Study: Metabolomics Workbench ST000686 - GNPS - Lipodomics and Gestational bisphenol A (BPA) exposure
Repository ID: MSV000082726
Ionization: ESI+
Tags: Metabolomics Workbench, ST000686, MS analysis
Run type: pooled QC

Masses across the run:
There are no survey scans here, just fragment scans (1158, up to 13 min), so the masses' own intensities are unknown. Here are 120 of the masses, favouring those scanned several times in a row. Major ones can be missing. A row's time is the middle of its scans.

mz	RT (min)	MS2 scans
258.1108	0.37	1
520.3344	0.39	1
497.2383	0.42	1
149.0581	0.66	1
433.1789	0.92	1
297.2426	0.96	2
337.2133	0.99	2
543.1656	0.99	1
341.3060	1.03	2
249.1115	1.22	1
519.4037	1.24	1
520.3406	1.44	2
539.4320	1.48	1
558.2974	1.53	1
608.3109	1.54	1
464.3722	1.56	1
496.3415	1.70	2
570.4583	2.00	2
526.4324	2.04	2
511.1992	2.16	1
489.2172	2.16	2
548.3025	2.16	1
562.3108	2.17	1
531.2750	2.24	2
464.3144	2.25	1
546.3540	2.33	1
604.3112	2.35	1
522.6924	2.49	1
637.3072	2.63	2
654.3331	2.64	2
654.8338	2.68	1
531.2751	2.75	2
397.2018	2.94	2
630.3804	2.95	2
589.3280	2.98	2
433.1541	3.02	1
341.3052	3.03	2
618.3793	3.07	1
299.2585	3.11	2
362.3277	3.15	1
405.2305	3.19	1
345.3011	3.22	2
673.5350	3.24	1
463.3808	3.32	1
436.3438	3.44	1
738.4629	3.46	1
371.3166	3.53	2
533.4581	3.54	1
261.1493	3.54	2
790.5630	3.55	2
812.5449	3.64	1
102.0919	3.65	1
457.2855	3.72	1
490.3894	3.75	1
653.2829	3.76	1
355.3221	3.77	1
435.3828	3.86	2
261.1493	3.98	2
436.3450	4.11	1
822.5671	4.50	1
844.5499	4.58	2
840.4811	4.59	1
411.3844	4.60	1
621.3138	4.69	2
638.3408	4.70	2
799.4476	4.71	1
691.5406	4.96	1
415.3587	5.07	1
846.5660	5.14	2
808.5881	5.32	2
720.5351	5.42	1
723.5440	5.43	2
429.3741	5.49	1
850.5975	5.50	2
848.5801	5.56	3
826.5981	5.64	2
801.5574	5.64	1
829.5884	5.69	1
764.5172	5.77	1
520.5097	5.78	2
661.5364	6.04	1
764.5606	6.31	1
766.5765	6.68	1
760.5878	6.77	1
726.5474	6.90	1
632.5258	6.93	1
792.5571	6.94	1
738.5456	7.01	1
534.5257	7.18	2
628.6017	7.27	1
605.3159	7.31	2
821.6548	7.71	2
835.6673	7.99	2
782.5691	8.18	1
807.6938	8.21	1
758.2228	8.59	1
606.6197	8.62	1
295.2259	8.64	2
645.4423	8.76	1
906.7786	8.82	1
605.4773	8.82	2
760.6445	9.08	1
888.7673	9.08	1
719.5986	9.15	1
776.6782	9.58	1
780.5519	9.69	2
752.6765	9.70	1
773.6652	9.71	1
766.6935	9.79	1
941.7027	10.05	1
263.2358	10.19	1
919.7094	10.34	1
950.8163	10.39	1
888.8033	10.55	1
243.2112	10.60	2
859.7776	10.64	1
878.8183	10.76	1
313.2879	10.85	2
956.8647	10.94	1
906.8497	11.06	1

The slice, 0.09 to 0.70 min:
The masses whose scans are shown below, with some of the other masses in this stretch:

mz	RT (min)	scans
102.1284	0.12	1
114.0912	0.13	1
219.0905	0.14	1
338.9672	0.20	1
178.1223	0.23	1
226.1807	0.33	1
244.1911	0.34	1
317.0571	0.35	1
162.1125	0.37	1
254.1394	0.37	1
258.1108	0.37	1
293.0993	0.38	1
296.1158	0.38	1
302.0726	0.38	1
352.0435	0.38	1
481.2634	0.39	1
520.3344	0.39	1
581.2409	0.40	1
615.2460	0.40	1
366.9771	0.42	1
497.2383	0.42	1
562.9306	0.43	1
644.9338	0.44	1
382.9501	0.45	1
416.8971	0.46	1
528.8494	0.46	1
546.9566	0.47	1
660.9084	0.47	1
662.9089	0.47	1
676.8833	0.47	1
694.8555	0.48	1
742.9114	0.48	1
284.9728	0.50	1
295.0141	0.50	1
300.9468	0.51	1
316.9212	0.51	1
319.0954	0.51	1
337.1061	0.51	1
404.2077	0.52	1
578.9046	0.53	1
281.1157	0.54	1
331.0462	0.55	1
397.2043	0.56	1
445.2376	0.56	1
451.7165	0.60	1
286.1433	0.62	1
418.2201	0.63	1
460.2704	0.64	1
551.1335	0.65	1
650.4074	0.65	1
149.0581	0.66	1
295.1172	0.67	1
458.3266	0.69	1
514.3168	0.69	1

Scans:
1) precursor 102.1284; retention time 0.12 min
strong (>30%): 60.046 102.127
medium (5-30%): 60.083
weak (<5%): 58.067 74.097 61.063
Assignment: Tentative composition C6H16N+. Much of the strong signal is not assigned to this ion.

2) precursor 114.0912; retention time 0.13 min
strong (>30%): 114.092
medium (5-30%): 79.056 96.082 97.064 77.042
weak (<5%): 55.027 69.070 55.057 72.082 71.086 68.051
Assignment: Tentative composition C6H12NO+. This spectrum alone may not be enough to confirm it.

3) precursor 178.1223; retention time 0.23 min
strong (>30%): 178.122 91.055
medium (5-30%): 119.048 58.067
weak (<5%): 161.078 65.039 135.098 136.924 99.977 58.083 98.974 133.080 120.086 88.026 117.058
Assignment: Composition C11H16NO+; not identified further.
Ranked candidates for C11H16NO [M]+: 0.09 trimethyl-(2-oxo-1-phenylethyl)azanium, C[N+](C)(C)C(C=O)c1ccccc1; 0.09 (4-formylphenyl)methyl-trimethylazanium, C[N+](C)(C)Cc1ccc(C=O)cc1; 0.07 trimethyl(phenacyl)azanium, C[N+](C)(C)CC(=O)c1ccccc1; 0.75 none of these
Annotated peaks: m/z 178.122 C11H16NO+ precursor; m/z 119.048 C8H7O+ loss of C3H9N; m/z 91.055 C7H7+ loss of C4H9NO; m/z 65.039 C5H5+

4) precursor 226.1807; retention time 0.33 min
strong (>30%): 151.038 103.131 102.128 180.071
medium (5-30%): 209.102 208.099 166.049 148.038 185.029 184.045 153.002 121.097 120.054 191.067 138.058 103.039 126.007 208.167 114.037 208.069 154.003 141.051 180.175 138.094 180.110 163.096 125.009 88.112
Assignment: Tentative composition C13H24NO2+. Much of the strong signal is not assigned to this ion.

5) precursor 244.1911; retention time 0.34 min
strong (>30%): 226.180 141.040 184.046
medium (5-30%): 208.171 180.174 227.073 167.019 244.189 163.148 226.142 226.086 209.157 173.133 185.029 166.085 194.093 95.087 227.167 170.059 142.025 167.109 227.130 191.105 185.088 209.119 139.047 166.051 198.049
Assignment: Tentatively N-Undecanoylglycine, CCCCCCCCCCC(=O)NCC(=O)O or a related isomer (C13H25NO3, [M+H]+).

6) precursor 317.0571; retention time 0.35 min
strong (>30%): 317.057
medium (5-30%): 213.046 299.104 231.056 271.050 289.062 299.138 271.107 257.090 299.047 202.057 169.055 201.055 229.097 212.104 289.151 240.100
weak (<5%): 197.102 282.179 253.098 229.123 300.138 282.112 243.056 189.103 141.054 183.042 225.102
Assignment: Mass differences fit H2O to 299.047, CO to 289.062, CH2O2 to 271.050, C3H2O3 to 231.056.

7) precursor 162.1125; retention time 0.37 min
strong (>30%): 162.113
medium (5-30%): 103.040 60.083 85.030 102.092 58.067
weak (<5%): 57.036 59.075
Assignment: Composition C7H16NO3+; not identified further.
Annotated peaks: m/z 162.113 C7H16NO3+ precursor; m/z 103.040 C4H7O3+ loss of C3H9N; m/z 102.092 C5H12NO+ loss of C2H4O2; m/z 85.030 C4H5O2+

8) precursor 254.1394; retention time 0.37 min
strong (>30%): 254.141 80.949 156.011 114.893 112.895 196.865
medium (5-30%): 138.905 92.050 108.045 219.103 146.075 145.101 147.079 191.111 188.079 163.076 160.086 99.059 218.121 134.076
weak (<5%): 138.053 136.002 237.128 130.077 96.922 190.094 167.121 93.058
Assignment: Mass differences fit H2O + NH3 to 219.103. Small ions: 145.101 C11H13+, 92.050 C6H6N+.

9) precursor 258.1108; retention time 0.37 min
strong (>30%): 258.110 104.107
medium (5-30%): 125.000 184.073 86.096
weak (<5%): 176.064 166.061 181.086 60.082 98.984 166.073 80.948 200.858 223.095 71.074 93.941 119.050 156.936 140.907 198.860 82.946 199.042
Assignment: C8H20NO6P, seen as [M+H]+. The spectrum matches Glycero-3-phosphocholine, C[N+](C)(C)CCOP(=O)([O-])OCC(O)CO (MSI level 2).
Annotated peaks: m/z 258.110 C8H21NO6P+ precursor; m/z 184.073 C5H15NO4P+ loss of C3H6O2; m/z 125.000 C2H6O4P+; m/z 104.107 C5H14NO+; m/z 98.984 H4O4P+; m/z 86.096 C5H12N+

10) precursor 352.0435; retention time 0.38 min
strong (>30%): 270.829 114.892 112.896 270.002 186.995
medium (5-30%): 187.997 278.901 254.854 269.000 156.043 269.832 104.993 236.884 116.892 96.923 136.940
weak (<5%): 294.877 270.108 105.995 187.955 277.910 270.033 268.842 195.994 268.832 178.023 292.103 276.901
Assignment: Tentative composition C14H14N3O4S2+. Much of the strong signal is not assigned to this ion.

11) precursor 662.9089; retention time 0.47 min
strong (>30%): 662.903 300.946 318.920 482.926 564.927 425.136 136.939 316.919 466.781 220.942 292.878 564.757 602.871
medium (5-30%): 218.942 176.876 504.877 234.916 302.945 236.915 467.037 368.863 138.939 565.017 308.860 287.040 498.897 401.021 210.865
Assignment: Likely inorganic or metal-containing ion.

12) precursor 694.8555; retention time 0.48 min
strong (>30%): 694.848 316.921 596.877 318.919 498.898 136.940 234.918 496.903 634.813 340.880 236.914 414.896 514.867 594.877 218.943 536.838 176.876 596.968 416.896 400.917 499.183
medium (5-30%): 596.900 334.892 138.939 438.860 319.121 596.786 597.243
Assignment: Likely inorganic or metal-containing ion.

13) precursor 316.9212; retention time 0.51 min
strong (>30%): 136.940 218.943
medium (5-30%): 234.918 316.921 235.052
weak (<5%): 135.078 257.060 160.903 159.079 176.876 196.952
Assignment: Reads as salt cluster ion (C4H9O8PNaK2+).

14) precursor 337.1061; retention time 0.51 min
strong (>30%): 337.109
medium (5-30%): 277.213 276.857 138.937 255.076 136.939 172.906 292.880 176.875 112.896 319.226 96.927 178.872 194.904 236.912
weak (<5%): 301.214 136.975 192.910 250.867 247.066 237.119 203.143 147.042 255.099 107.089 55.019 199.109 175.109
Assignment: Small ions: 55.019 C3H3O+.

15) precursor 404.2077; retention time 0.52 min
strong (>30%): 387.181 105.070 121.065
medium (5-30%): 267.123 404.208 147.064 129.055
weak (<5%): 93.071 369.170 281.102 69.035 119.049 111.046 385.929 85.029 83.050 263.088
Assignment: Likely formula C22H26O6 ([M+NH4]+, ion C22H30NO6+).
Ranked candidates for C22H26O6 [M+NH4]+: 0.47 Cc1ccc(C2OC3COC(c4ccc(C)cc4)OC3C(C(O)CO)O2)cc1; 0.06 Cc1cccc(C2OC3COC(c4cccc(C)c4)OC3C(C(O)CO)O2)c1; 0.05 Cc1ccccc1C1OC2COC(c3ccccc3C)OC2C(C(O)CO)O1; 0.04 Cc1ccc(C2OCC(C3OC(c4ccc(C)cc4)OC3C(O)CO)O2)cc1; 0.38 none of these
Annotated peaks: m/z 404.208 C22H30NO6+ precursor; m/z 387.181 C22H27O6+ loss of NH3; m/z 267.123 C14H19O5+; m/z 147.064 C6H11O4+; m/z 129.055 C6H9O3+; m/z 121.065 C8H9O+; m/z 105.070 C8H9+

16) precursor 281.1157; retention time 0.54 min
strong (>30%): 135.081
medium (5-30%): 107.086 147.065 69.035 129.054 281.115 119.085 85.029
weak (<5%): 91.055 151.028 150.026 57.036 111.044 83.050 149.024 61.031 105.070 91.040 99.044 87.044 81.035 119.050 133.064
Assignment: Tentative composition C13H17N2O5+. A better scan would help confirm this.
Annotated peaks: m/z 281.115 C13H17N2O5+ precursor; m/z 147.065 C6H11O4+; m/z 135.081 C9H11O+; m/z 129.054 C6H9O3+; m/z 119.085 C9H11+; m/z 111.044 C6H7O2+; m/z 107.086 C8H11+; m/z 91.055 C7H7+; m/z 85.029 C4H5O2+

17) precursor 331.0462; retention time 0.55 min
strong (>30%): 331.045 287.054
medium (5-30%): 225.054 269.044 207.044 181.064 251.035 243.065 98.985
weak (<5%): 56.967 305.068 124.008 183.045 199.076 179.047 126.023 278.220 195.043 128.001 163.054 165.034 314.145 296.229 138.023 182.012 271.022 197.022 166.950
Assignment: Reads as calcium adduct ion (CaC10H15N2O8+).

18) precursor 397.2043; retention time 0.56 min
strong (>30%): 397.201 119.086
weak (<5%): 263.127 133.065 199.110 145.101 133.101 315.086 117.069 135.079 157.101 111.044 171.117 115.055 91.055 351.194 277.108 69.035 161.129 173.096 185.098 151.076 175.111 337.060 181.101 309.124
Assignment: Composition C24H29O5+; not identified further.
Ranked candidates for C24H30O6 [M+H-H2O]+: 0.21 Dimethyldibenzylidene sorbitol, Cc1ccc(C2OC3COC(c4ccc(C)c(C)c4)OC3C(C(O)CO)O2)cc1C; 0.07 Cc1ccc(C)c(C2OC3COC(c4cc(C)ccc4C)OC3C(C(O)CO)O2)c1; 0.72 none of these
Annotated peaks: m/z 397.201 C24H29O5+ precursor; m/z 263.127 C15H19O4+; m/z 119.086 C9H11+

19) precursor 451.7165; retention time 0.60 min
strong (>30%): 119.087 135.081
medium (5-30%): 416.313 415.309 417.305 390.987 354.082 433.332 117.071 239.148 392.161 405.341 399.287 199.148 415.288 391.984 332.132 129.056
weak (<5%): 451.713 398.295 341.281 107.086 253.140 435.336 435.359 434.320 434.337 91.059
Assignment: Small ions: 135.081 C9H11O+, 119.087 C9H11+, 117.071 C9H9+.

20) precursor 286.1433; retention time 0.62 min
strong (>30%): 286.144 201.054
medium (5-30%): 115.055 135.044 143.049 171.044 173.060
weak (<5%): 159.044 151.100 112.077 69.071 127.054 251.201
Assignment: [M+H]+ of Piperine (C17H19NO3); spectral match. C(=CC=Cc1ccc2c(c1)OCO2)C(=O)N1CCCCC1. Compound class: Alkaloids and derivatives.
Annotated peaks: m/z 286.144 C17H20NO3+ precursor; m/z 201.054 C12H9O3+ (*C(=O)C=CC=Cc1ccc2c(c1)OCO2); m/z 173.060 C11H9O2+ (*C=CC=Cc1ccc2c(c1)OCO2); m/z 171.044 C11H7O2+; m/z 159.044 C10H7O2+; m/z 143.049 C10H7O+; m/z 135.044 C8H7O2+; m/z 115.055 C9H7+

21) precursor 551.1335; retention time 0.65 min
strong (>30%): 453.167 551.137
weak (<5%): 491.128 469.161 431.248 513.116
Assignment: Tentative formulas, best first: C24H27N2O11S+ 0.08.

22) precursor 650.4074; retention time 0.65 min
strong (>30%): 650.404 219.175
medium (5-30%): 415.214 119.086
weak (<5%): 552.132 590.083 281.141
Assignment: Small ions: 119.086 C9H11+. Tentative formulas, best first: C39H56NO7+ 0.08.

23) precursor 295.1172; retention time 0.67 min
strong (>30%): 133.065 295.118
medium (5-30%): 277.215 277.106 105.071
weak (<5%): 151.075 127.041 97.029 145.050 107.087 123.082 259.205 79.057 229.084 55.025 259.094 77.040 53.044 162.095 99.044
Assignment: Composition C15H19O6+; not identified further.
Annotated peaks: m/z 295.118 C15H19O6+ precursor; m/z 277.106 C15H17O5+ loss of H2O; m/z 151.075 C9H11O2+; m/z 133.065 C9H9O+; m/z 105.071 C8H9+

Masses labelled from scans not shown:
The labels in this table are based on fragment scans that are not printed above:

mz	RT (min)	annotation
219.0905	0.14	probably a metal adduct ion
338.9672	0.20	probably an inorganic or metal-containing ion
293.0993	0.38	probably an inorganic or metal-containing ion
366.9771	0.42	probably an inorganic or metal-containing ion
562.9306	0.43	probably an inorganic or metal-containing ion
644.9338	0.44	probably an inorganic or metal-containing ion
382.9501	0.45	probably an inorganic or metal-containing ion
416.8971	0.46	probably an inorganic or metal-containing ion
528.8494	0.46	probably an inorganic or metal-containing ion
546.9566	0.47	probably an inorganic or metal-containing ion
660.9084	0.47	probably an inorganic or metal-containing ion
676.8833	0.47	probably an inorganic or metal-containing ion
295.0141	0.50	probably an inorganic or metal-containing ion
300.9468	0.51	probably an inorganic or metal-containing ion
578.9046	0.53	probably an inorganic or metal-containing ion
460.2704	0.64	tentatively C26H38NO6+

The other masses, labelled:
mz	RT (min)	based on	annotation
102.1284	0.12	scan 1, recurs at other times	tentatively C6H16N+ (the spectrum may be mixed) (perhaps background, or a peak's tail)
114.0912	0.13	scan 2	tentatively C6H12NO+
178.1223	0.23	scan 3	C11H16NO+
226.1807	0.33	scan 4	tentatively C13H24NO2+ (the spectrum may be mixed)
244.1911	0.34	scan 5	tentatively N-Undecanoylglycine or an isomer, C13H25NO3 [M+H]+
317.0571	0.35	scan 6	no label
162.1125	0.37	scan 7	C7H16NO3+
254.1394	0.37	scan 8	no label
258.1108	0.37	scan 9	putatively Glycero-3-phosphocholine, C8H20NO6P [M+H]+
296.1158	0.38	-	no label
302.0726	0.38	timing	probably [M+2Na-H]+ of the molecule that gives 258.1108 (putatively Glycero-3-phosphocholine)
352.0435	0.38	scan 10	tentatively C14H14N3O4S2+ (the spectrum may be mixed)
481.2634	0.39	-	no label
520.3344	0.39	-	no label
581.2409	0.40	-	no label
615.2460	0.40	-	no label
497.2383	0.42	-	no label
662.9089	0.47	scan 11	probably an inorganic or metal-containing ion
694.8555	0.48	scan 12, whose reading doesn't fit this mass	no label
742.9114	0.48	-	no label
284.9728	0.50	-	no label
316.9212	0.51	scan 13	probably a salt cluster ion
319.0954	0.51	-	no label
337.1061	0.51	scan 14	no label
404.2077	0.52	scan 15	probably C22H26O6 [M+NH4]+
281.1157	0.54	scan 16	tentatively C13H17N2O5+
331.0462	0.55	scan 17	probably a calcium adduct ion
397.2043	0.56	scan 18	C24H29O5+
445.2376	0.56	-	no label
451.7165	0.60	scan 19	no label
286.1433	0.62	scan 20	putatively Piperine, C17H19NO3 [M+H]+
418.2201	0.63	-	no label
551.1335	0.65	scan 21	no label
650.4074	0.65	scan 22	no label
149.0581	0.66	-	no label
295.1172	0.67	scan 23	C15H19O6+
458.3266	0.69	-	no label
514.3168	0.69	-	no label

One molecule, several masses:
- At 0.37 min, 2 masses probably come from one molecule, putatively Glycero-3-phosphocholine (C8H20NO6P): 258.1108 [M+H]+ and 302.0726 [M+2Na-H]+.